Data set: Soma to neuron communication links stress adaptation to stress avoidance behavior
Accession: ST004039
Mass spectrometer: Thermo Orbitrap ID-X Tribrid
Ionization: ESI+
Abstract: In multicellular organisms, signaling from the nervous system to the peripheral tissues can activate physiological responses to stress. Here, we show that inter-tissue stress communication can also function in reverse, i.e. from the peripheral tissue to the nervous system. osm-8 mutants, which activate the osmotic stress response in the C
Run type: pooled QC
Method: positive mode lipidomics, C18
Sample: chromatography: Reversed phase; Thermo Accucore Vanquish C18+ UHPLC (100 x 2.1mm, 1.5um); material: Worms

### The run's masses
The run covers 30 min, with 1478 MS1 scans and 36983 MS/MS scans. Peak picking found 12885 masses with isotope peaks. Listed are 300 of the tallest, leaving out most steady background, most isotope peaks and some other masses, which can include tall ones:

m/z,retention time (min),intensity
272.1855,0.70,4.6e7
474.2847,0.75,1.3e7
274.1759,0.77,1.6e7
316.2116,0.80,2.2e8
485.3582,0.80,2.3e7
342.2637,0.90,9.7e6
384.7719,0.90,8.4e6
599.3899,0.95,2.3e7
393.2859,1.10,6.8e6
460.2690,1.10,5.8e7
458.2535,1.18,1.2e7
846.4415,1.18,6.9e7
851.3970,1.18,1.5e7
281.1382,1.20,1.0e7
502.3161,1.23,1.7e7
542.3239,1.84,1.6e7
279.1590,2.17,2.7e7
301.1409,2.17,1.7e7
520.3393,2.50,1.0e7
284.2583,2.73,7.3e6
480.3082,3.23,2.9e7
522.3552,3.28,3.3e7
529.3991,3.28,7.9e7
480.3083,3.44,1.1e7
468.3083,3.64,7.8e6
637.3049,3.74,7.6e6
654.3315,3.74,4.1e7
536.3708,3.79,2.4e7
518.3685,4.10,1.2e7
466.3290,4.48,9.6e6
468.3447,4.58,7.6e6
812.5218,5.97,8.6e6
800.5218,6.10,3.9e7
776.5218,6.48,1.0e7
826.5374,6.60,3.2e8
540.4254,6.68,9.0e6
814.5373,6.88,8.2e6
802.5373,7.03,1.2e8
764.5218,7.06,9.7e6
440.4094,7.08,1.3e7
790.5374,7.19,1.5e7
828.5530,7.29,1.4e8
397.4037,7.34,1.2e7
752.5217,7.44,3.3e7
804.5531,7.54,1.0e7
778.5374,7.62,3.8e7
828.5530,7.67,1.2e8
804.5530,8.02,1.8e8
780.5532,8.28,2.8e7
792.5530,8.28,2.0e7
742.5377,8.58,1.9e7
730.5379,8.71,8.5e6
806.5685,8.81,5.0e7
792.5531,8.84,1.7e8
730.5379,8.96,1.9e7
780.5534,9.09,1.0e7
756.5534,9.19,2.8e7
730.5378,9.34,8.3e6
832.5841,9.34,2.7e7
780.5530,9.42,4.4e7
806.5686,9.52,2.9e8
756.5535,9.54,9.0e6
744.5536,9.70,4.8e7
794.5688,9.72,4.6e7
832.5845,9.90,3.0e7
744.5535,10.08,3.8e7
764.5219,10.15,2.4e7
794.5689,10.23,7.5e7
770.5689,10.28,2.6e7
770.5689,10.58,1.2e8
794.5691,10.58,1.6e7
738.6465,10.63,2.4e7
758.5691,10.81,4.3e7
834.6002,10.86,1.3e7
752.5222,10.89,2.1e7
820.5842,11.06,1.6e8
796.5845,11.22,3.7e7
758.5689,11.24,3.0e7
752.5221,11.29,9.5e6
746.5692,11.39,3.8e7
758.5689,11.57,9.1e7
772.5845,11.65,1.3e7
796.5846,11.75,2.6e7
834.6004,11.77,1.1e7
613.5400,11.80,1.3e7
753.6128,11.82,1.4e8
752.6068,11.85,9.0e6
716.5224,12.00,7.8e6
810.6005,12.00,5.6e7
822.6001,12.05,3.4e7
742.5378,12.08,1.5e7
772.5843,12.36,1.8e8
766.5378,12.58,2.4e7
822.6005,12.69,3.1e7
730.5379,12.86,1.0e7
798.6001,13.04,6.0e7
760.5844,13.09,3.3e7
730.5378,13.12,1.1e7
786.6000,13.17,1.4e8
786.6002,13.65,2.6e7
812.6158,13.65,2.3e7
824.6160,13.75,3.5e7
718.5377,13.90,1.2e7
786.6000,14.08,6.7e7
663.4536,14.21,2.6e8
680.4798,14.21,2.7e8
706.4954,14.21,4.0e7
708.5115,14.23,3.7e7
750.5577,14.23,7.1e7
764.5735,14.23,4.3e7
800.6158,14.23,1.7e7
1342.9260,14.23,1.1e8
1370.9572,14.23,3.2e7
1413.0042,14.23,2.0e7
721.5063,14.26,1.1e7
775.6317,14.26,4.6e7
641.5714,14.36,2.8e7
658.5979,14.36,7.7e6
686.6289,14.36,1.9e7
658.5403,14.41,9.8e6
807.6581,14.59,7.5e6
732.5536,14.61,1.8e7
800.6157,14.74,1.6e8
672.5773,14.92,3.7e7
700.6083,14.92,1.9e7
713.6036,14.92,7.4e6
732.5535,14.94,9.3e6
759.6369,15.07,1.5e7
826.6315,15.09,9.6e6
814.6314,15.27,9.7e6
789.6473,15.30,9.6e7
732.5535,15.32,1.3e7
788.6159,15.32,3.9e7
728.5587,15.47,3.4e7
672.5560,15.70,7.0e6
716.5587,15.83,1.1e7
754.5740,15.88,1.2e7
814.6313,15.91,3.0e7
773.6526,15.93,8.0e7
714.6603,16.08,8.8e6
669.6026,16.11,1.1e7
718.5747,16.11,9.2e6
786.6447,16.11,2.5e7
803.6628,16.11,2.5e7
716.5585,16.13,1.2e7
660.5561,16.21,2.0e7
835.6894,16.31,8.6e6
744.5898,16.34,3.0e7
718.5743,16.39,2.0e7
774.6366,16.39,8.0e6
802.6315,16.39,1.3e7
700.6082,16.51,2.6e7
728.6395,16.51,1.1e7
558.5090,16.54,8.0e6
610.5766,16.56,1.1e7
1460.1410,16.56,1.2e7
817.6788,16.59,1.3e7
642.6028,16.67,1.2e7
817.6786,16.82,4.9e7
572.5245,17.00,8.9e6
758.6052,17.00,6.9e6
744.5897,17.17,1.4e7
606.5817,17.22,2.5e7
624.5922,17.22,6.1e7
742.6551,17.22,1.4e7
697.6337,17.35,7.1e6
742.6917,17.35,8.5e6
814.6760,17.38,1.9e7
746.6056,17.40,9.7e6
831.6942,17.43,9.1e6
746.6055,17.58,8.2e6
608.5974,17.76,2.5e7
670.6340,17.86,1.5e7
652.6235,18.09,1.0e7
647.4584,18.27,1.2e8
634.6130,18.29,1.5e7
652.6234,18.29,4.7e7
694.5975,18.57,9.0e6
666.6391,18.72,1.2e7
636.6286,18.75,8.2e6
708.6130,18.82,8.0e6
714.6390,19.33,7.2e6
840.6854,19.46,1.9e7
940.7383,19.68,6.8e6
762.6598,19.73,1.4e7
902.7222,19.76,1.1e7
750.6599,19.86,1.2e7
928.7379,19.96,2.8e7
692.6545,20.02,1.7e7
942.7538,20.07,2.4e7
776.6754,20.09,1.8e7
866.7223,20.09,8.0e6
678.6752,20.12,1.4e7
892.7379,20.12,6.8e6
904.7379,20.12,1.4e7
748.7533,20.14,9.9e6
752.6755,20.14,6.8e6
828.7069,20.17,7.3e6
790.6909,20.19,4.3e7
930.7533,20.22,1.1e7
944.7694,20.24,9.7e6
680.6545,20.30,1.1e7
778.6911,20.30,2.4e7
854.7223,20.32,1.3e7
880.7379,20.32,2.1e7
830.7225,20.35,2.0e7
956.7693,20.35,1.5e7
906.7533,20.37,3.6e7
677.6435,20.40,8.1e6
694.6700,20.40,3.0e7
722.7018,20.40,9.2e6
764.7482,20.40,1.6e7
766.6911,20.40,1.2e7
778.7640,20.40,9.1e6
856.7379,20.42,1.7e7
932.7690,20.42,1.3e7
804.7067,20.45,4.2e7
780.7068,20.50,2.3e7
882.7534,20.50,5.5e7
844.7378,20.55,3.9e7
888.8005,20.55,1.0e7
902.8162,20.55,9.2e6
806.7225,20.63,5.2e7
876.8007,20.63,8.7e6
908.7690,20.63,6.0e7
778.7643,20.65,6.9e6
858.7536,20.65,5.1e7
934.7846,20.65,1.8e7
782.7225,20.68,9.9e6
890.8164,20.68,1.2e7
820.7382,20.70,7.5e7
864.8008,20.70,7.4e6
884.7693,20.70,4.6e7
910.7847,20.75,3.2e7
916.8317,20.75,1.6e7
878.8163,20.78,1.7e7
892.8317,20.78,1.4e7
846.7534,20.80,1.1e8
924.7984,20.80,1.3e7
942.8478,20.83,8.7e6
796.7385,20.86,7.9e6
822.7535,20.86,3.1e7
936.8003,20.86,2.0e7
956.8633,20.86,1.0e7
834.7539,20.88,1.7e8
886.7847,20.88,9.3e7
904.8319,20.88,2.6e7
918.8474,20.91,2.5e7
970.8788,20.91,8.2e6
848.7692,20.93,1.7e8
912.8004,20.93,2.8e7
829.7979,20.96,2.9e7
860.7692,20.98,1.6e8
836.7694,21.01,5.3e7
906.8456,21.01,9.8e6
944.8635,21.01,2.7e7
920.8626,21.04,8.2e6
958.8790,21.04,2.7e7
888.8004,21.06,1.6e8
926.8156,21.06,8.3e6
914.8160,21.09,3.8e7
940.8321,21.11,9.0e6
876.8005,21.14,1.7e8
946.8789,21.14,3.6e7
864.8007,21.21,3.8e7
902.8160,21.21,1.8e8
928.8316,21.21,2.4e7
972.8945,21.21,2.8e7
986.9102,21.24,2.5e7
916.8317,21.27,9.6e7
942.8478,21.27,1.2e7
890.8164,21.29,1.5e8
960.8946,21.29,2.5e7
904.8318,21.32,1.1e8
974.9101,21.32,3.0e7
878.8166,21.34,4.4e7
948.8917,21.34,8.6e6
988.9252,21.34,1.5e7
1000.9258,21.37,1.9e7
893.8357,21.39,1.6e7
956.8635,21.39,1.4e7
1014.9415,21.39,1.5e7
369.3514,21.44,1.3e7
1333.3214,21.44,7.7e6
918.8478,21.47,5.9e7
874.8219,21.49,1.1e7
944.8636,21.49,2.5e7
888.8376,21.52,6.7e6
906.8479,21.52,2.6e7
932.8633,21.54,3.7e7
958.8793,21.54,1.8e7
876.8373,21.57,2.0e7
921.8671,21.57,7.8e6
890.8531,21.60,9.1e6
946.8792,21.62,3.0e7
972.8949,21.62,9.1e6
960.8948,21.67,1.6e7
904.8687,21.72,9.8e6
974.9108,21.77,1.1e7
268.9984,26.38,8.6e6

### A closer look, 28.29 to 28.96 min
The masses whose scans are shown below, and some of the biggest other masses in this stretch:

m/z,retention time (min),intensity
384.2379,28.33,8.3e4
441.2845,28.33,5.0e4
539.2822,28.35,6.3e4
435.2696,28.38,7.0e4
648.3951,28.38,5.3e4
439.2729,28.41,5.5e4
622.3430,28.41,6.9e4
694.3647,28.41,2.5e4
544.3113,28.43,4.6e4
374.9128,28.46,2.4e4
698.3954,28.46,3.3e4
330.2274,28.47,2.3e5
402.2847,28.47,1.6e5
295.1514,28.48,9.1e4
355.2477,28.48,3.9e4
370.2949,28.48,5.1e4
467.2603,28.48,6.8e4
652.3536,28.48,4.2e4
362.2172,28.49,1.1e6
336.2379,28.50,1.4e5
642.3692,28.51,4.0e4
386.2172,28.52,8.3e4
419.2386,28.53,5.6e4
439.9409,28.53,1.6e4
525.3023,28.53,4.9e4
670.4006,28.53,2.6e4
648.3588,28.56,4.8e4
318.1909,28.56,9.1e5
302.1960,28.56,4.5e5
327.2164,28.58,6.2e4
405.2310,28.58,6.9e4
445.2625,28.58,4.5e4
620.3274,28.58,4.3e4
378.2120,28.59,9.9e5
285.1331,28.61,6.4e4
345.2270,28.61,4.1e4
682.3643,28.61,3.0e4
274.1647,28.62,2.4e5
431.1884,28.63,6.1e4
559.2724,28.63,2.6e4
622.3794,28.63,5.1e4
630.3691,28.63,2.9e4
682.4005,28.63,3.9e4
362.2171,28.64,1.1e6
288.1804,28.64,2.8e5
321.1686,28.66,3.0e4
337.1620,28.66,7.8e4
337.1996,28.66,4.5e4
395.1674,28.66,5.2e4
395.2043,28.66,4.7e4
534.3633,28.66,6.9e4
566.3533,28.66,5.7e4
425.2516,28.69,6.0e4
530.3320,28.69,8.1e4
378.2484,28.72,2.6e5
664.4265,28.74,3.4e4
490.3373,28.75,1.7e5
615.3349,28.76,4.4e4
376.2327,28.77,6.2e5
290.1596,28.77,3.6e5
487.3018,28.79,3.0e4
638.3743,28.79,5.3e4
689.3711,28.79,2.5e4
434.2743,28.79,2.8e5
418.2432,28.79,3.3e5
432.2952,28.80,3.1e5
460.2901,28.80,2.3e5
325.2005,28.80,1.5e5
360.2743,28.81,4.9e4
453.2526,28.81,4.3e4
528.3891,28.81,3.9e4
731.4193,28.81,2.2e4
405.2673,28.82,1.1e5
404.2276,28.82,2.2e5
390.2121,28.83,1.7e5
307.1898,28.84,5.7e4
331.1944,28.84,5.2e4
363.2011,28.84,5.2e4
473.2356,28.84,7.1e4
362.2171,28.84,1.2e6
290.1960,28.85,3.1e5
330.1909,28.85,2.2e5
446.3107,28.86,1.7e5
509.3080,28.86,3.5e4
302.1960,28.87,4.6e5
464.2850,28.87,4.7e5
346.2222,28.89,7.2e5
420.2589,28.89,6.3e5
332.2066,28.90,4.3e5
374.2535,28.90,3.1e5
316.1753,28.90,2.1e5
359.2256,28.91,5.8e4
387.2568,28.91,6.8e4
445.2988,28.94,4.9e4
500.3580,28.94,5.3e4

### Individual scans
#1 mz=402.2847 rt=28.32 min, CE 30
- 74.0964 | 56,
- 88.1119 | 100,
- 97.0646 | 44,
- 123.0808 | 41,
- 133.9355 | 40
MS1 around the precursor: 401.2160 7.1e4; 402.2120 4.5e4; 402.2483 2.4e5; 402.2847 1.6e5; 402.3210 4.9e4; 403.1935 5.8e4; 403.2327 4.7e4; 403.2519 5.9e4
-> Ion formula C21H40NO6+; adduct and structure open. Estimated probability 0.91.
Fragment ions:
- 123.0808 C8H11O+
- 97.0646 C6H9O+
- 88.1119 C5H14N+
- 74.0964 C4H12N+

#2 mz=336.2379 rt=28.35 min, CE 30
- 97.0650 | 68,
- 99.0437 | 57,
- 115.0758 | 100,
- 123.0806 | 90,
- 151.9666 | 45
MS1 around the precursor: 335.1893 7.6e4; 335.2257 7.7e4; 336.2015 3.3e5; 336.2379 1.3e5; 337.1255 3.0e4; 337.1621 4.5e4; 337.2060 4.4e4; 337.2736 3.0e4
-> Ion formula C16H34NO6+; adduct and structure open. Estimated probability 0.91.
Fragment ions:
- 123.0806 C8H11O+
- 115.0758 C6H11O2+
- 99.0437 C5H7O2+
- 97.0650 C6H9O+

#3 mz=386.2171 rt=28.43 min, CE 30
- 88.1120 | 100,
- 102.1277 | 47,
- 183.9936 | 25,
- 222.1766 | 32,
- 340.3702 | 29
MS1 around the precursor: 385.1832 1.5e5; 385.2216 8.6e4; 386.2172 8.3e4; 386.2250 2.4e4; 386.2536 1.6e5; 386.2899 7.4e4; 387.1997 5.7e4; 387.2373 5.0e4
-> Fragments with one fitting formula: 102.1277 C6H16N+, 88.1120 C5H14N+. No confident formula. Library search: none. The spectrum may be mixed.

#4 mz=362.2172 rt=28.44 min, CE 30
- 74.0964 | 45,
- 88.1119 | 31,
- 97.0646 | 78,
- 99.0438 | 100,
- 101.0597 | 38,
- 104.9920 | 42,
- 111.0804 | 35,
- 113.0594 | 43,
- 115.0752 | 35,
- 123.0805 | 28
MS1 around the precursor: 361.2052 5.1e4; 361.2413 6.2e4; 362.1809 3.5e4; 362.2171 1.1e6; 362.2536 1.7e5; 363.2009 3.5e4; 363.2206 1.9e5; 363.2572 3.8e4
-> Ion formula C17H32NO7+; adduct and structure open. Estimated probability 0.98.
Fragment ions:
- 123.0805 C8H11O+
- 115.0752 C6H11O2+
- 113.0594 C6H9O2+
- 111.0804 C7H11O+
- 101.0597 C5H9O2+
- 99.0438 C5H7O2+
- 97.0646 C6H9O+

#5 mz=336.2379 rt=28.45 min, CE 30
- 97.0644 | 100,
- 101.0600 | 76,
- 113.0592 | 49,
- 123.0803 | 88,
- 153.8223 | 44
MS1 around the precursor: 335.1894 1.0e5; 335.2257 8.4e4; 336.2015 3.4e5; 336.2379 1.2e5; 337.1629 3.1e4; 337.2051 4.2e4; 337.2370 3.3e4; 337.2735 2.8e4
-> Ion formula C16H34NO6+; adduct and structure open. Estimated probability 0.93.
Fragment ions:
- 123.0803 C8H11O+
- 113.0592 C6H9O2+
- 101.0600 C5H9O2+
- 97.0644 C6H9O+

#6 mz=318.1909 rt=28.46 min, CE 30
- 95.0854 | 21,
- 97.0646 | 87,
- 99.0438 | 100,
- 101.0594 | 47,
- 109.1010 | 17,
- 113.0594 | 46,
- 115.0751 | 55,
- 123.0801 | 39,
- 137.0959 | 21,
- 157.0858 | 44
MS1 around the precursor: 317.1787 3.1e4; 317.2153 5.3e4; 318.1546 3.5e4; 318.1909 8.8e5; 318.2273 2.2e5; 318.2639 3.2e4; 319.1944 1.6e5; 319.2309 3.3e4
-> Ion formula C15H28NO6+; adduct and structure open. Estimated probability 0.94.
Fragment ions:
- 157.0858 C8H13O3+ (C7H15NO3 lost)
- 137.0959 C9H13O+ (C6H15NO5 lost)
- 123.0801 C8H11O+ (C7H17NO5 lost)
- 115.0751 C6H11O2+
- 113.0594 C6H9O2+
- 109.1010 C8H13+
- 101.0594 C5H9O2+
- 99.0438 C5H7O2+
- 97.0646 C6H9O+
- 95.0854 C7H11+

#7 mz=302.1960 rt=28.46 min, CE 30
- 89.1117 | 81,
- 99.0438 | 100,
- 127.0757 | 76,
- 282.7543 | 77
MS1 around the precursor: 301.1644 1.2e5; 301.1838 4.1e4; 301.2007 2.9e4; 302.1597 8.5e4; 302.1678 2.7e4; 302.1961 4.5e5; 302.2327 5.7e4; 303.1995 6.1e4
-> Ion formula C15H28NO5+; adduct and structure open. Estimated probability 0.96.
Fragment ions:
- 127.0757 C7H11O2+ (C8H17NO3 lost)
- 99.0438 C5H7O2+

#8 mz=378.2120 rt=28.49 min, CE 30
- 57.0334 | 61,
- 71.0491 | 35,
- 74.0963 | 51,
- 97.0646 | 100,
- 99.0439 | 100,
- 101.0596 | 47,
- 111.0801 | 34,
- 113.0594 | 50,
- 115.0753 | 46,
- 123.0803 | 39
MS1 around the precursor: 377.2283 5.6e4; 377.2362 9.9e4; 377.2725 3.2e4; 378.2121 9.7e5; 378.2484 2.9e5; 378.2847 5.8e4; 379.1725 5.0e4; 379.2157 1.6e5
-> Ion formula C17H32NO8+; adduct and structure open. Estimated probability 0.91.
Fragment ions:
- 123.0803 C8H11O+
- 115.0753 C6H11O2+
- 113.0594 C6H9O2+
- 111.0801 C7H11O+
- 101.0596 C5H9O2+
- 99.0439 C5H7O2+
- 97.0646 C6H9O+
- 71.0491 C4H7O+
- 57.0334 C3H5O+

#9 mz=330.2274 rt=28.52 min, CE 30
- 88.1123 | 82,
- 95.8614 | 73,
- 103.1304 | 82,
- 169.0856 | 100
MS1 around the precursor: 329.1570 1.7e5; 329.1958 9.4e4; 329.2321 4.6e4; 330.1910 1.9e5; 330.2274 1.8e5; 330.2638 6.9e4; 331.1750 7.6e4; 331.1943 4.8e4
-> Ion formula C17H32NO5+; adduct and structure open. Estimated probability 1.00.
Fragment ions:
- 169.0856 C9H13O3+ (C8H19NO2 lost)
- 88.1123 C5H14N+

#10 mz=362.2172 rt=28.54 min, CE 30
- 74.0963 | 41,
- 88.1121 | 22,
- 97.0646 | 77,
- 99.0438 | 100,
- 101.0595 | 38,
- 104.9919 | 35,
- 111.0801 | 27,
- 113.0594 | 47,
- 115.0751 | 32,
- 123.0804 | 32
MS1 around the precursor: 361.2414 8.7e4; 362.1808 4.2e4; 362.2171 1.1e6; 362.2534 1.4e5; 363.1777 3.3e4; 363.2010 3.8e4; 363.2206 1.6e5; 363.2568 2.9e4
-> Ion formula C17H32NO7+; adduct and structure open. Estimated probability 0.98.
Fragment ions:
- 123.0804 C8H11O+
- 115.0751 C6H11O2+
- 113.0594 C6H9O2+
- 111.0801 C7H11O+
- 101.0595 C5H9O2+
- 99.0438 C5H7O2+
- 97.0646 C6H9O+

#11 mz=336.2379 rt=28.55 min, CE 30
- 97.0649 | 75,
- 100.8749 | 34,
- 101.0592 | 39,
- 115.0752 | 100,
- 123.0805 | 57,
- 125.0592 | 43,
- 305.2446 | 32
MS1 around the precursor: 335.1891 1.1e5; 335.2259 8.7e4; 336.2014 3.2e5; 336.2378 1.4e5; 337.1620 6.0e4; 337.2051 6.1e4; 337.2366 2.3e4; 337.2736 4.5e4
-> Ion formula C16H34NO6+; adduct and structure open. Estimated probability 0.91.
Fragment ions:
- 125.0592 C7H9O2+
- 123.0805 C8H11O+
- 115.0752 C6H11O2+
- 101.0592 C5H9O2+
- 97.0649 C6H9O+

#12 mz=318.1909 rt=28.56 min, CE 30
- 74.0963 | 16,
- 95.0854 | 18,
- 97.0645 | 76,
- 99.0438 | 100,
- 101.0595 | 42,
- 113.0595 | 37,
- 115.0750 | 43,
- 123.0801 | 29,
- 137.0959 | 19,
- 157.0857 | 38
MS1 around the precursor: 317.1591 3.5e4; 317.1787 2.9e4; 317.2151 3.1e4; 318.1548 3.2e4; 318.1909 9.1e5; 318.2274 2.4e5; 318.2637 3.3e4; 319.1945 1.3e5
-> Ion formula C15H28NO6+; adduct and structure open. Estimated probability 0.94.
Fragment ions:
- 157.0857 C8H13O3+ (C7H15NO3 lost)
- 137.0959 C9H13O+ (C6H15NO5 lost)
- 123.0801 C8H11O+ (C7H17NO5 lost)
- 115.0750 C6H11O2+
- 113.0595 C6H9O2+
- 101.0595 C5H9O2+
- 99.0438 C5H7O2+
- 97.0645 C6H9O+
- 95.0854 C7H11+

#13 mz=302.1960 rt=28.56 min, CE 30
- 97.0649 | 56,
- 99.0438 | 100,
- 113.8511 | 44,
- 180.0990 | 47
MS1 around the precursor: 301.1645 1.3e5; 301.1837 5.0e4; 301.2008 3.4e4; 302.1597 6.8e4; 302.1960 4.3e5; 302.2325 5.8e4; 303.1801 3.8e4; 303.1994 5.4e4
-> Ion formula C15H28NO5+; adduct and structure open. Estimated probability 0.91.
Fragment ions:
- 99.0438 C5H7O2+
- 97.0649 C6H9O+

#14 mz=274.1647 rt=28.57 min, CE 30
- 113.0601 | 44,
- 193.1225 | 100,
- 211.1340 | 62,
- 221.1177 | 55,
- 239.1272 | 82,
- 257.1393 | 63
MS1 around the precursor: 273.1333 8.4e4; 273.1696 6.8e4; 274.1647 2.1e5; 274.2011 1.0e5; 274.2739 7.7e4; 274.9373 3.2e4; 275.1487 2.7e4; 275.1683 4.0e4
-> Likely formula C13H20O5 ([M+NH4]+, ion C13H24NO5+). Estimated probability 0.99.
Fragment ions:
- 239.1272 C13H19O4+ (H2O + NH3 lost)
- 221.1177 C13H17O3+ (2 H2O + NH3 lost)
- 193.1225 C12H17O2+
- 113.0601 C6H9O2+ (C7H15NO3 lost)

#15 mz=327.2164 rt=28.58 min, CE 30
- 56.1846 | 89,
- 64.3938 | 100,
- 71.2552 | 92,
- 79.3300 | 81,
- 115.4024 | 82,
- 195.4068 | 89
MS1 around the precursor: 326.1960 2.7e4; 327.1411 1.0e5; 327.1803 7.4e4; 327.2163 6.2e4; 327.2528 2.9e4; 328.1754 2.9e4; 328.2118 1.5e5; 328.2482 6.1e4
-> Tentative composition C18H31O5+. This ion alone may not settle the call. Some main peaks are unassigned, so the spectrum may be mixed. The spectrum may be mixed.

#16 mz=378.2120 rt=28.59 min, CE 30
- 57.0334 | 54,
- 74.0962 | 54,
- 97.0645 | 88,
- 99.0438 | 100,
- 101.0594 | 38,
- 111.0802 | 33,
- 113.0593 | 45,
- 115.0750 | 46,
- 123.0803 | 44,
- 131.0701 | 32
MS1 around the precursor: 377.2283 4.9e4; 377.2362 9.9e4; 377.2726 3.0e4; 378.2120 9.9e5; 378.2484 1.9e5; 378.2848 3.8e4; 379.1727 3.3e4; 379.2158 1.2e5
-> Ion formula C17H32NO8+; adduct and structure open. Estimated probability 0.91.
Fragment ions:
- 131.0701 C6H11O3+
- 123.0803 C8H11O+
- 115.0750 C6H11O2+
- 113.0593 C6H9O2+
- 111.0802 C7H11O+
- 101.0594 C5H9O2+
- 99.0438 C5H7O2+
- 97.0645 C6H9O+
- 57.0334 C3H5O+

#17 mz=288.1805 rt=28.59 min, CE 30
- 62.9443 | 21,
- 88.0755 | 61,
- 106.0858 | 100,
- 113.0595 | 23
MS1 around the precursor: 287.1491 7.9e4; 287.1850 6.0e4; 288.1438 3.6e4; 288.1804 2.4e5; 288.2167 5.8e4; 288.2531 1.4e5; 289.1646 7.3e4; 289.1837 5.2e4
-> Ion formula C14H26NO5+; adduct and structure open. Estimated probability 0.97.
Fragment ions:
- 113.0595 C6H9O2+ (C8H17NO3 lost)
- 106.0858 C4H12NO2+ (C10H14O3 lost)
- 88.0755 C4H10NO+

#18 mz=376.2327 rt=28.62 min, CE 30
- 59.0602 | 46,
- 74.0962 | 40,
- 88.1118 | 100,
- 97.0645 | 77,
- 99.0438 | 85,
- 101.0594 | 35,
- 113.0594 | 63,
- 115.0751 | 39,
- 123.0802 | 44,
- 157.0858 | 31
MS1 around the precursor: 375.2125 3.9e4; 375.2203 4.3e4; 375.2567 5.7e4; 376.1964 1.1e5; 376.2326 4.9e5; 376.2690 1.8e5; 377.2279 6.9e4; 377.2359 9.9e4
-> Tentative composition C18H34NO7+. Estimated probability 0.65.
Fragment ions:
- 157.0858 C8H13O3+
- 123.0802 C8H11O+
- 115.0751 C6H11O2+
- 113.0594 C6H9O2+
- 101.0594 C5H9O2+
- 99.0438 C5H7O2+
- 97.0645 C6H9O+

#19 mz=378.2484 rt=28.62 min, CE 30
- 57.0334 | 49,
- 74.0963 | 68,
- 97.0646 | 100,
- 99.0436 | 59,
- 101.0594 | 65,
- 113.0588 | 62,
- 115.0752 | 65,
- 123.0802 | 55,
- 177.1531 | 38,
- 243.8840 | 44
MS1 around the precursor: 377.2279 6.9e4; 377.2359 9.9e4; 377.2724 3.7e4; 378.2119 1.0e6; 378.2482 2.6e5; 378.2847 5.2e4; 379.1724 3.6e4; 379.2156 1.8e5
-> Ion formula C18H36NO7+; adduct and structure open. Estimated probability 0.90.
Fragment ions:
- 123.0802 C8H11O+
- 115.0752 C6H11O2+
- 113.0588 C6H9O2+
- 101.0594 C5H9O2+
- 99.0436 C5H7O2+
- 97.0646 C6H9O+
- 57.0334 C3H5O+

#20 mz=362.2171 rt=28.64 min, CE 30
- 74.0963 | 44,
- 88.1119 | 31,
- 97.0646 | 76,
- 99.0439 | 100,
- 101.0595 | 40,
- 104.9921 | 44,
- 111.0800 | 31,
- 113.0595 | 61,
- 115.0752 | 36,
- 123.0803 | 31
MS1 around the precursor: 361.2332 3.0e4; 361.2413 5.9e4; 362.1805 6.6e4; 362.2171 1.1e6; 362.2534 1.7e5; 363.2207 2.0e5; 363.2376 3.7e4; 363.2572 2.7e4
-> Ion formula C17H32NO7+; adduct and structure open. Estimated probability 0.98.
Fragment ions:
- 123.0803 C8H11O+
- 115.0752 C6H11O2+
- 113.0595 C6H9O2+
- 111.0800 C7H11O+
- 101.0595 C5H9O2+
- 99.0439 C5H7O2+
- 97.0646 C6H9O+

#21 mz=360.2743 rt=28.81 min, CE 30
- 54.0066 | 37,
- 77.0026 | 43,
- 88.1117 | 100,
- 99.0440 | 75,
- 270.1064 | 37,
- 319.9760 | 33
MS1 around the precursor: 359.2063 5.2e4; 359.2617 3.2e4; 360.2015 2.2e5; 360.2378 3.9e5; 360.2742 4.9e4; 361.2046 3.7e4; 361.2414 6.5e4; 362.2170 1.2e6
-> Tentative composition C19H38NO5+. Estimated probability 0.69. The spectrum may be mixed.
Fragment ions:
- 99.0440 C5H7O2+
- 88.1117 C5H14N+

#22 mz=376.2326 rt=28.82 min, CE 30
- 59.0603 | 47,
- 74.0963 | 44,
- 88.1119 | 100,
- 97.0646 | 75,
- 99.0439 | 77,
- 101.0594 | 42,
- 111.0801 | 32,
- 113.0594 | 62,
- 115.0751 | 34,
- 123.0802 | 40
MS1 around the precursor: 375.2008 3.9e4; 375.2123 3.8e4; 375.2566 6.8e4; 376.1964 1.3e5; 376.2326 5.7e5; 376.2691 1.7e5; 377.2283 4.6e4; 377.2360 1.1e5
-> Tentative composition C18H34NO7+. Estimated probability 0.65.
Fragment ions:
- 123.0802 C8H11O+
- 115.0751 C6H11O2+
- 113.0594 C6H9O2+
- 111.0801 C7H11O+
- 101.0594 C5H9O2+
- 99.0439 C5H7O2+
- 97.0646 C6H9O+

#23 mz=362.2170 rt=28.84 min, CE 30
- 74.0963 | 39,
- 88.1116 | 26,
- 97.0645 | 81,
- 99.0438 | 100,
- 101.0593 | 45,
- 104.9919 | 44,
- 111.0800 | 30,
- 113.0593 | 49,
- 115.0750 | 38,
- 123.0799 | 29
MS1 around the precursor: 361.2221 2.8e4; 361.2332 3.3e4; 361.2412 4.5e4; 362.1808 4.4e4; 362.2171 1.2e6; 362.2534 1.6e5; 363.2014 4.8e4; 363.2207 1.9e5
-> Tentative composition C17H32NO7+. Estimated probability 0.57.
Fragment ions:
- 123.0799 C8H11O+
- 115.0750 C6H11O2+
- 113.0593 C6H9O2+
- 111.0800 C7H11O+
- 101.0593 C5H9O2+
- 99.0438 C5H7O2+
- 97.0645 C6H9O+

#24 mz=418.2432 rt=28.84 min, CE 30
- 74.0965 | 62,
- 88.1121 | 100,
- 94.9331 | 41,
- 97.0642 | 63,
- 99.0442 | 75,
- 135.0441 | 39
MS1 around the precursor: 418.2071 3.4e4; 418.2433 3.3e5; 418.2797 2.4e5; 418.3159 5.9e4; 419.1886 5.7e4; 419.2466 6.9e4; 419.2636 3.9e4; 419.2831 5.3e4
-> Tentative composition C20H36NO8+. This ion alone may not settle the call. Estimated probability 0.73. The spectrum may be mixed.
Fragment ions:
- 135.0441 C8H7O2+
- 99.0442 C5H7O2+
- 97.0642 C6H9O+
- 88.1121 C5H14N+
- 74.0965 C4H12N+

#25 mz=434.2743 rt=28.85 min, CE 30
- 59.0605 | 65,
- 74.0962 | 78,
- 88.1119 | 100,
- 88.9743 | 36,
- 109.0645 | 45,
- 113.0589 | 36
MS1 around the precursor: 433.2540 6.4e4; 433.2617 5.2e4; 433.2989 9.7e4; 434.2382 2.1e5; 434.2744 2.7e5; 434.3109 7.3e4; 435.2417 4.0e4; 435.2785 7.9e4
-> Tentative composition C21H40NO8+. A better scan would help confirm this. Estimated probability 0.83. The spectrum may be mixed.
Fragment ions:
- 113.0589 C6H9O2+
- 109.0645 C7H9O+
- 88.1119 C5H14N+
- 74.0962 C4H12N+

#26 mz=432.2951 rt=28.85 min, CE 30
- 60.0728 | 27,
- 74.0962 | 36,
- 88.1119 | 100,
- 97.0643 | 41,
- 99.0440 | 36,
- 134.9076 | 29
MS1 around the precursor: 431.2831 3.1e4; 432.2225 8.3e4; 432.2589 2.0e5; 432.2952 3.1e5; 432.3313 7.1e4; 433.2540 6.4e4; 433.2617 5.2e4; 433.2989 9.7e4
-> Tentative composition C22H42NO7+. A better scan would help confirm this. Estimated probability 0.71. The spectrum may be mixed.
Fragment ions:
- 99.0440 C5H7O2+
- 97.0643 C6H9O+
- 88.1119 C5H14N+
- 74.0962 C4H12N+

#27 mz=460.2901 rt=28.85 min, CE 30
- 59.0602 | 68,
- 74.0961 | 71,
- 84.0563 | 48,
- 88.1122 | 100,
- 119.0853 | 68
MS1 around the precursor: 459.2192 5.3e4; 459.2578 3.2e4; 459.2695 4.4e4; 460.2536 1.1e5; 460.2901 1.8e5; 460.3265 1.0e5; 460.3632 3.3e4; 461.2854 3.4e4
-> Tentative composition C23H42NO8+. A better scan would help confirm this. Estimated probability 0.83. The spectrum may be mixed.
Fragment ions:
- 119.0853 C9H11+
- 88.1122 C5H14N+
- 74.0961 C4H12N+

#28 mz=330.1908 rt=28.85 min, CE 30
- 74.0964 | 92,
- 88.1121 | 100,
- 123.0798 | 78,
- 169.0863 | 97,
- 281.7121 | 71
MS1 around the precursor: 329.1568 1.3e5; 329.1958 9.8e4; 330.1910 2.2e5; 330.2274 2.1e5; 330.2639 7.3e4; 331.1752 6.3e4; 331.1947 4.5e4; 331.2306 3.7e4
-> Tentative composition C16H28NO6+. Estimated probability 0.87. The spectrum may be mixed.
Fragment ions:
- 169.0863 C9H13O3+ (C7H15NO3 lost)
- 123.0798 C8H11O+
- 88.1121 C5H14N+
- 74.0964 C4H12N+

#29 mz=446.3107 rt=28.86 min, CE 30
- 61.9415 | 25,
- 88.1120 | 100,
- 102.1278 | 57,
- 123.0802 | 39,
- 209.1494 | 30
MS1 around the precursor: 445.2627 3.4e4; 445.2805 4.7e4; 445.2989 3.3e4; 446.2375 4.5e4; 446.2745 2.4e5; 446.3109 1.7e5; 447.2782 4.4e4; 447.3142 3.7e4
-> Tentative composition C23H44NO7+. A better scan would help confirm this. Estimated probability 0.72. The spectrum may be mixed.
Fragment ions:
- 123.0802 C8H11O+
- 102.1278 C6H16N+
- 88.1120 C5H14N+

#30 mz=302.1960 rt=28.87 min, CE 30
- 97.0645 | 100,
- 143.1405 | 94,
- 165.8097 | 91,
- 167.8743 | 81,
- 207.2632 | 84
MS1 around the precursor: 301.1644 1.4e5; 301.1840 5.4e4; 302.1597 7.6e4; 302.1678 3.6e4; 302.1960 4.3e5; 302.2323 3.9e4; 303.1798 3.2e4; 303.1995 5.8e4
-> Tentative composition C15H28NO5+. Some main peaks are unassigned, so the spectrum may be mixed.

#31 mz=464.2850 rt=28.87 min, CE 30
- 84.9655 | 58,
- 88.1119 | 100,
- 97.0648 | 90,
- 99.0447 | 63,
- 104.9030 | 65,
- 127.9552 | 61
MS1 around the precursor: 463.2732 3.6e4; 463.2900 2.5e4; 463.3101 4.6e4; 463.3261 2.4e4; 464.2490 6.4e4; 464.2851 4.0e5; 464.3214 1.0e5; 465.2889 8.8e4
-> Tentative composition C22H42NO9+. A better scan would help confirm this. Estimated probability 0.74.
Fragment ions:
- 99.0447 C5H7O2+
- 97.0648 C6H9O+

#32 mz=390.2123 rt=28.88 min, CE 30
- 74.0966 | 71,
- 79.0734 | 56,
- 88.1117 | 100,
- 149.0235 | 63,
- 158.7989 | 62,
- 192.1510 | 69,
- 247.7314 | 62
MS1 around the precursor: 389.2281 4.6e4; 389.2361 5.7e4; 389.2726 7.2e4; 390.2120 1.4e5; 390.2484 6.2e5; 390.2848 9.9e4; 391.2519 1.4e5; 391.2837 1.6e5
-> Tentative composition C18H32NO8+. A better scan would help confirm this. Estimated probability 0.80. The spectrum may be mixed.
Fragment ions:
- 192.1510 C13H20O+•
- 149.0235 C8H5O3+

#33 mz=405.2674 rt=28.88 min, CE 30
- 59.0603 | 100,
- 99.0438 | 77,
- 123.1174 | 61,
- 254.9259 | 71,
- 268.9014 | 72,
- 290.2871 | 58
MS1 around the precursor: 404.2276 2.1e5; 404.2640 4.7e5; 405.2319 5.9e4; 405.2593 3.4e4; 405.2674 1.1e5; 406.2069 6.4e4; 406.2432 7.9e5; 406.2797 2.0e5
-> Tentative composition C20H38NO7+. The selected precursor is its M+1 isotope peak. The spectrum may be mixed.

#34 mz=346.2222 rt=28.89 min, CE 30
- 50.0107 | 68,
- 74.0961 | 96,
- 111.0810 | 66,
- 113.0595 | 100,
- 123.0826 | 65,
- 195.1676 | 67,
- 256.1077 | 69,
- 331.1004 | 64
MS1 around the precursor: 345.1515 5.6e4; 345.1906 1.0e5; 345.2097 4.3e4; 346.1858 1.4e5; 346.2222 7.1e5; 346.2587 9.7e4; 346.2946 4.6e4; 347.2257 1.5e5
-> Ion formula C17H32NO6+; adduct and structure open. A better scan would help confirm this.

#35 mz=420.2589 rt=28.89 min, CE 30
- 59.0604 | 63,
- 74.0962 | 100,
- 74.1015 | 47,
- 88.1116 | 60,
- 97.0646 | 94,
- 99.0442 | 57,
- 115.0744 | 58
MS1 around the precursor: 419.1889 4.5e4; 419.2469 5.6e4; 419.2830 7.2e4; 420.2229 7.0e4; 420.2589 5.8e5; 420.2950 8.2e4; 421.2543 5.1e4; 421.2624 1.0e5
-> Ion formula C20H38NO8+; adduct and structure open. A better scan would help confirm this. Estimated probability 0.96.
Fragment ions:
- 115.0744 C6H11O2+
- 99.0442 C5H7O2+
- 97.0646 C6H9O+
- 88.1116 C5H14N+
- 74.0962 C4H12N+

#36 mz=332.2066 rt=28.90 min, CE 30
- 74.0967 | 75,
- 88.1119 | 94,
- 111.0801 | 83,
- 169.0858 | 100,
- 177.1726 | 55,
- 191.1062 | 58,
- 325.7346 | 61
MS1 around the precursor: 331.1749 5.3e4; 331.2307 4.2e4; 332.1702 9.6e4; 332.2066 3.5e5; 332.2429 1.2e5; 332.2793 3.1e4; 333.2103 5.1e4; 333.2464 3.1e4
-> Tentative composition C16H30NO6+. A better scan would help confirm this. Estimated probability 0.83.
Fragment ions:
- 169.0858 C9H13O3+ (C7H17NO3 lost)
- 111.0801 C7H11O+
- 88.1119 C5H14N+
- 74.0967 C4H12N+

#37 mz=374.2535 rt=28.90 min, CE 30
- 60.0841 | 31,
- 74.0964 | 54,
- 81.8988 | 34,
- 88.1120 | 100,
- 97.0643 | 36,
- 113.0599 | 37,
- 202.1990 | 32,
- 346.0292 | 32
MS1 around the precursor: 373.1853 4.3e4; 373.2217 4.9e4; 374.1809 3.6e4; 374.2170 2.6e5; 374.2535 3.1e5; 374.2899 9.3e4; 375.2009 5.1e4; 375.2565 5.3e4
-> Tentative composition C19H36NO6+. Estimated probability 0.90. The spectrum may be mixed.
Fragment ions:
- 113.0599 C6H9O2+
- 97.0643 C6H9O+
- 88.1120 C5H14N+
- 74.0964 C4H12N+

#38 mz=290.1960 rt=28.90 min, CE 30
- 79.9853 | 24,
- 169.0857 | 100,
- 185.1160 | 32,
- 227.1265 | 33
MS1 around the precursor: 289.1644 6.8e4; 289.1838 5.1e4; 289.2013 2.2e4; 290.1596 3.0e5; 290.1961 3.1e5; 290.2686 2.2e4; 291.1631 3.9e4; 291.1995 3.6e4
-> Tentative composition C14H28NO5+. Some main peaks are unassigned, so the spectrum may be mixed. The spectrum may be mixed.

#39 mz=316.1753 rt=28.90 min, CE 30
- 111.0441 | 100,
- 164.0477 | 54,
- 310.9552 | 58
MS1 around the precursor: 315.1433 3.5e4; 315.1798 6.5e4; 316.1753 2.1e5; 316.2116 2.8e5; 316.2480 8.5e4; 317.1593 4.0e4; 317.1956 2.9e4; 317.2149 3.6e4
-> Ion formula C15H26NO6+; adduct and structure open. A better scan would help confirm this. The spectrum may be mixed.

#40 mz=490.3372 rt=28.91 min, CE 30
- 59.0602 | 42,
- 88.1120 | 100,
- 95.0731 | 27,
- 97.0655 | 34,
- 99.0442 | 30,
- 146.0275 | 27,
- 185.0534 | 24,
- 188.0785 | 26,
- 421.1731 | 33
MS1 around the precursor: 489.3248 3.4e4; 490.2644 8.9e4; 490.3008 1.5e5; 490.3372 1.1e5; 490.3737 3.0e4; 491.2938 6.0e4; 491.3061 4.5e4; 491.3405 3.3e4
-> Fragments with one fitting formula: 99.0442 C5H7O2+, 88.1120 C5H14N+, 59.0602 C2H7N2+. No confident formula. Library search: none. The spectrum may be mixed.

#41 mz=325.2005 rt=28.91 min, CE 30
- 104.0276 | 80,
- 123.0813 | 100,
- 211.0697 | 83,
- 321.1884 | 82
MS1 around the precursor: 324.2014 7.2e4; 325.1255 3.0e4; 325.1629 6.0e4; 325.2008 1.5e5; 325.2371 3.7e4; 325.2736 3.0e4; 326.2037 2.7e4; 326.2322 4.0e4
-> Ion formula C18H29O5+; adduct and structure open. A better scan would help confirm this. Some main peaks are unassigned, so the spectrum may be mixed. The spectrum may be mixed.

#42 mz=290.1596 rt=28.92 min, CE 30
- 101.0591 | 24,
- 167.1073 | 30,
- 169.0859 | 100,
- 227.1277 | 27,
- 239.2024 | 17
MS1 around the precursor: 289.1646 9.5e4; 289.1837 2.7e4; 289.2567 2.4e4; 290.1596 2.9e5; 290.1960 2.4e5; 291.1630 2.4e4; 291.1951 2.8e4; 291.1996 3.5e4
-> Likely formula C13H20O6 ([M+NH4]+, ion C13H24NO6+). A better scan would help confirm this. Estimated probability 0.86.
Possible structures for C13H20O6 [M+NH4]+ (probability):
- 4% 6,8-dioxotridecanedioic acid, O=C(O)CCCCC(=O)CC(=O)CCCCC(=O)O
- 3% CCC1CC(=O)OC(C)CC(=O)OC(C)CC(=O)O1
- 3% CC(C)(CC(=O)CC(=O)CC(C)(C)C(=O)O)C(=O)O (in silico)
- 90% none of these
Fragment ions:
- 227.1277 C12H19O4+ (CH5NO2 lost)
- 169.0859 C9H13O3+ (C4H11NO3 lost)
- 167.1073 C10H15O2+ (C3H9NO4 lost)
- 101.0591 C5H9O2+ (C8H15NO4 lost)

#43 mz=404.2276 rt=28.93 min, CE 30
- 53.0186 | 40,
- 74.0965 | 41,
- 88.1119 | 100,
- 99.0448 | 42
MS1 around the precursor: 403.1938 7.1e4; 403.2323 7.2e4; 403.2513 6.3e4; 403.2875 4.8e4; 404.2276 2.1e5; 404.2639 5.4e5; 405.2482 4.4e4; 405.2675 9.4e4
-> Tentative composition C19H34NO8+. A better scan would help confirm this. Estimated probability 0.87. The spectrum may be mixed.
Fragment ions:
- 99.0448 C5H7O2+
- 88.1119 C5H14N+
- 74.0965 C4H12N+

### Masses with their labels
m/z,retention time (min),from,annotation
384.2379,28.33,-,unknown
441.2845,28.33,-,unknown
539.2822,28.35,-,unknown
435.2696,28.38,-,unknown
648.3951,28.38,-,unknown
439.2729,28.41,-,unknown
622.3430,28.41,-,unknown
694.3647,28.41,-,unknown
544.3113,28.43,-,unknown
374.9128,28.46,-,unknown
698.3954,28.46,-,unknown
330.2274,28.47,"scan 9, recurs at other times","C17H32NO5+ (perhaps background, or a peak's tail)"
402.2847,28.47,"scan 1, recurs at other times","C21H40NO6+ (perhaps background, or a peak's tail)"
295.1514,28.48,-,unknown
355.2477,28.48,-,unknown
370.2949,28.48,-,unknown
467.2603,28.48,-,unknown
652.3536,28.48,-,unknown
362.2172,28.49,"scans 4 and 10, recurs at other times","C17H32NO7+ (perhaps background, or a peak's tail)"
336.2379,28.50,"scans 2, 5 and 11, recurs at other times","C16H34NO6+ (perhaps background, or a peak's tail)"
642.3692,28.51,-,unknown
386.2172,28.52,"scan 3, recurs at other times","unknown (perhaps background, or a peak's tail)"
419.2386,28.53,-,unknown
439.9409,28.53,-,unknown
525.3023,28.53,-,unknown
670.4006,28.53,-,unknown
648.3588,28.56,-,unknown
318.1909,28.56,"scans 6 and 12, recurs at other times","C15H28NO6+ (perhaps background, or a peak's tail)"
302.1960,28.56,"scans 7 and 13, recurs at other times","C15H28NO5+ (perhaps background, or a peak's tail)"
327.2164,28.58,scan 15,tentatively C18H31O5+ (the spectrum may be mixed)
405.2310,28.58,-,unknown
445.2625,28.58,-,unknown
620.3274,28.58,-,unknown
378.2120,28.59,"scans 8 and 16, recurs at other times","C17H32NO8+ (perhaps background, or a peak's tail)"
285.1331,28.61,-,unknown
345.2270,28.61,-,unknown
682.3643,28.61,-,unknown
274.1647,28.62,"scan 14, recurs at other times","probably C13H20O5 [M+NH4]+ (perhaps background, or a peak's tail)"
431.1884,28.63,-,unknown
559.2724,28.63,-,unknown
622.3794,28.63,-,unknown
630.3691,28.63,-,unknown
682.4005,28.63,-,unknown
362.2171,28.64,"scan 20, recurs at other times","C17H32NO7+ (perhaps background, or a peak's tail)"
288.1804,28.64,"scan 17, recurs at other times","C14H26NO5+ (perhaps background, or a peak's tail)"
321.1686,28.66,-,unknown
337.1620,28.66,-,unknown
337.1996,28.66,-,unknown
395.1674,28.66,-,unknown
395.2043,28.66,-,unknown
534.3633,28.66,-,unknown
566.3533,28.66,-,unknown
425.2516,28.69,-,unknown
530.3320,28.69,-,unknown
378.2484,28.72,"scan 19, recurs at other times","C18H36NO7+ (perhaps background, or a peak's tail)"
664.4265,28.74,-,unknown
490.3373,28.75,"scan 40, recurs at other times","unknown (perhaps background, or a peak's tail)"
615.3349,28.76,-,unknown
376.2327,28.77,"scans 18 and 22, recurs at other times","tentatively C18H34NO7+ (perhaps background, or a peak's tail)"
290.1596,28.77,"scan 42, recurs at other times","probably C13H20O6 [M+NH4]+ (perhaps background, or a peak's tail)"
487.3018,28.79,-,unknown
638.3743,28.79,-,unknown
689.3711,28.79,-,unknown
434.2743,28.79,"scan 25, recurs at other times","tentatively C21H40NO8+ (the spectrum may be mixed) (perhaps background, or a peak's tail)"
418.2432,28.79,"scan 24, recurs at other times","tentatively C20H36NO8+ (the spectrum may be mixed) (perhaps background, or a peak's tail)"
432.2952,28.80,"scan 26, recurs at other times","tentatively C22H42NO7+ (the spectrum may be mixed) (perhaps background, or a peak's tail)"
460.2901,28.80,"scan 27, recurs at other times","tentatively C23H42NO8+ (the spectrum may be mixed) (perhaps background, or a peak's tail)"
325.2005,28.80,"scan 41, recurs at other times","probably C18H29O5+ (the spectrum may be mixed) (perhaps background, or a peak's tail)"
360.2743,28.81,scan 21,tentatively C19H38NO5+ (the spectrum may be mixed)
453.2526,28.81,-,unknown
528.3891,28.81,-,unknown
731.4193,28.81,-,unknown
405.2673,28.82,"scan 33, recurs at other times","perhaps an isotope peak of C20H38NO7+ (perhaps background, or a peak's tail)"
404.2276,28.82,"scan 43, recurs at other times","tentatively C19H34NO8+ (the spectrum may be mixed) (perhaps background, or a peak's tail)"
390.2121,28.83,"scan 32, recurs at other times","tentatively C18H32NO8+ (the spectrum may be mixed) (perhaps background, or a peak's tail)"
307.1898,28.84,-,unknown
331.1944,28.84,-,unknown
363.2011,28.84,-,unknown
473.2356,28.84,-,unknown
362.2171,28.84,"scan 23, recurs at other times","tentatively C17H32NO7+ (perhaps background, or a peak's tail)"
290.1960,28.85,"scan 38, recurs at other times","tentatively C14H28NO5+ (the spectrum may be mixed) (perhaps background, or a peak's tail)"
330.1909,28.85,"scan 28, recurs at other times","tentatively C16H28NO6+ (the spectrum may be mixed) (perhaps background, or a peak's tail)"
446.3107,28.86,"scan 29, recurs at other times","tentatively C23H44NO7+ (the spectrum may be mixed) (perhaps background, or a peak's tail)"
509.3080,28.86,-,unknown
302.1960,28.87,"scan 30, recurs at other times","tentatively C15H28NO5+ (the spectrum may be mixed) (perhaps background, or a peak's tail)"
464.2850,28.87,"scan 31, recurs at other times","tentatively C22H42NO9+ (perhaps background, or a peak's tail)"
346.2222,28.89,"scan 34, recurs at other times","probably C17H32NO6+ (perhaps background, or a peak's tail)"
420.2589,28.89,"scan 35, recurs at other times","probably C20H38NO8+ (perhaps background, or a peak's tail)"
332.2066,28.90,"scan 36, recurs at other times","tentatively C16H30NO6+ (perhaps background, or a peak's tail)"
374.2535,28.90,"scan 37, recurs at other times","tentatively C19H36NO6+ (the spectrum may be mixed) (perhaps background, or a peak's tail)"
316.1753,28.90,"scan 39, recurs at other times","probably C15H26NO6+ (the spectrum may be mixed) (perhaps background, or a peak's tail)"
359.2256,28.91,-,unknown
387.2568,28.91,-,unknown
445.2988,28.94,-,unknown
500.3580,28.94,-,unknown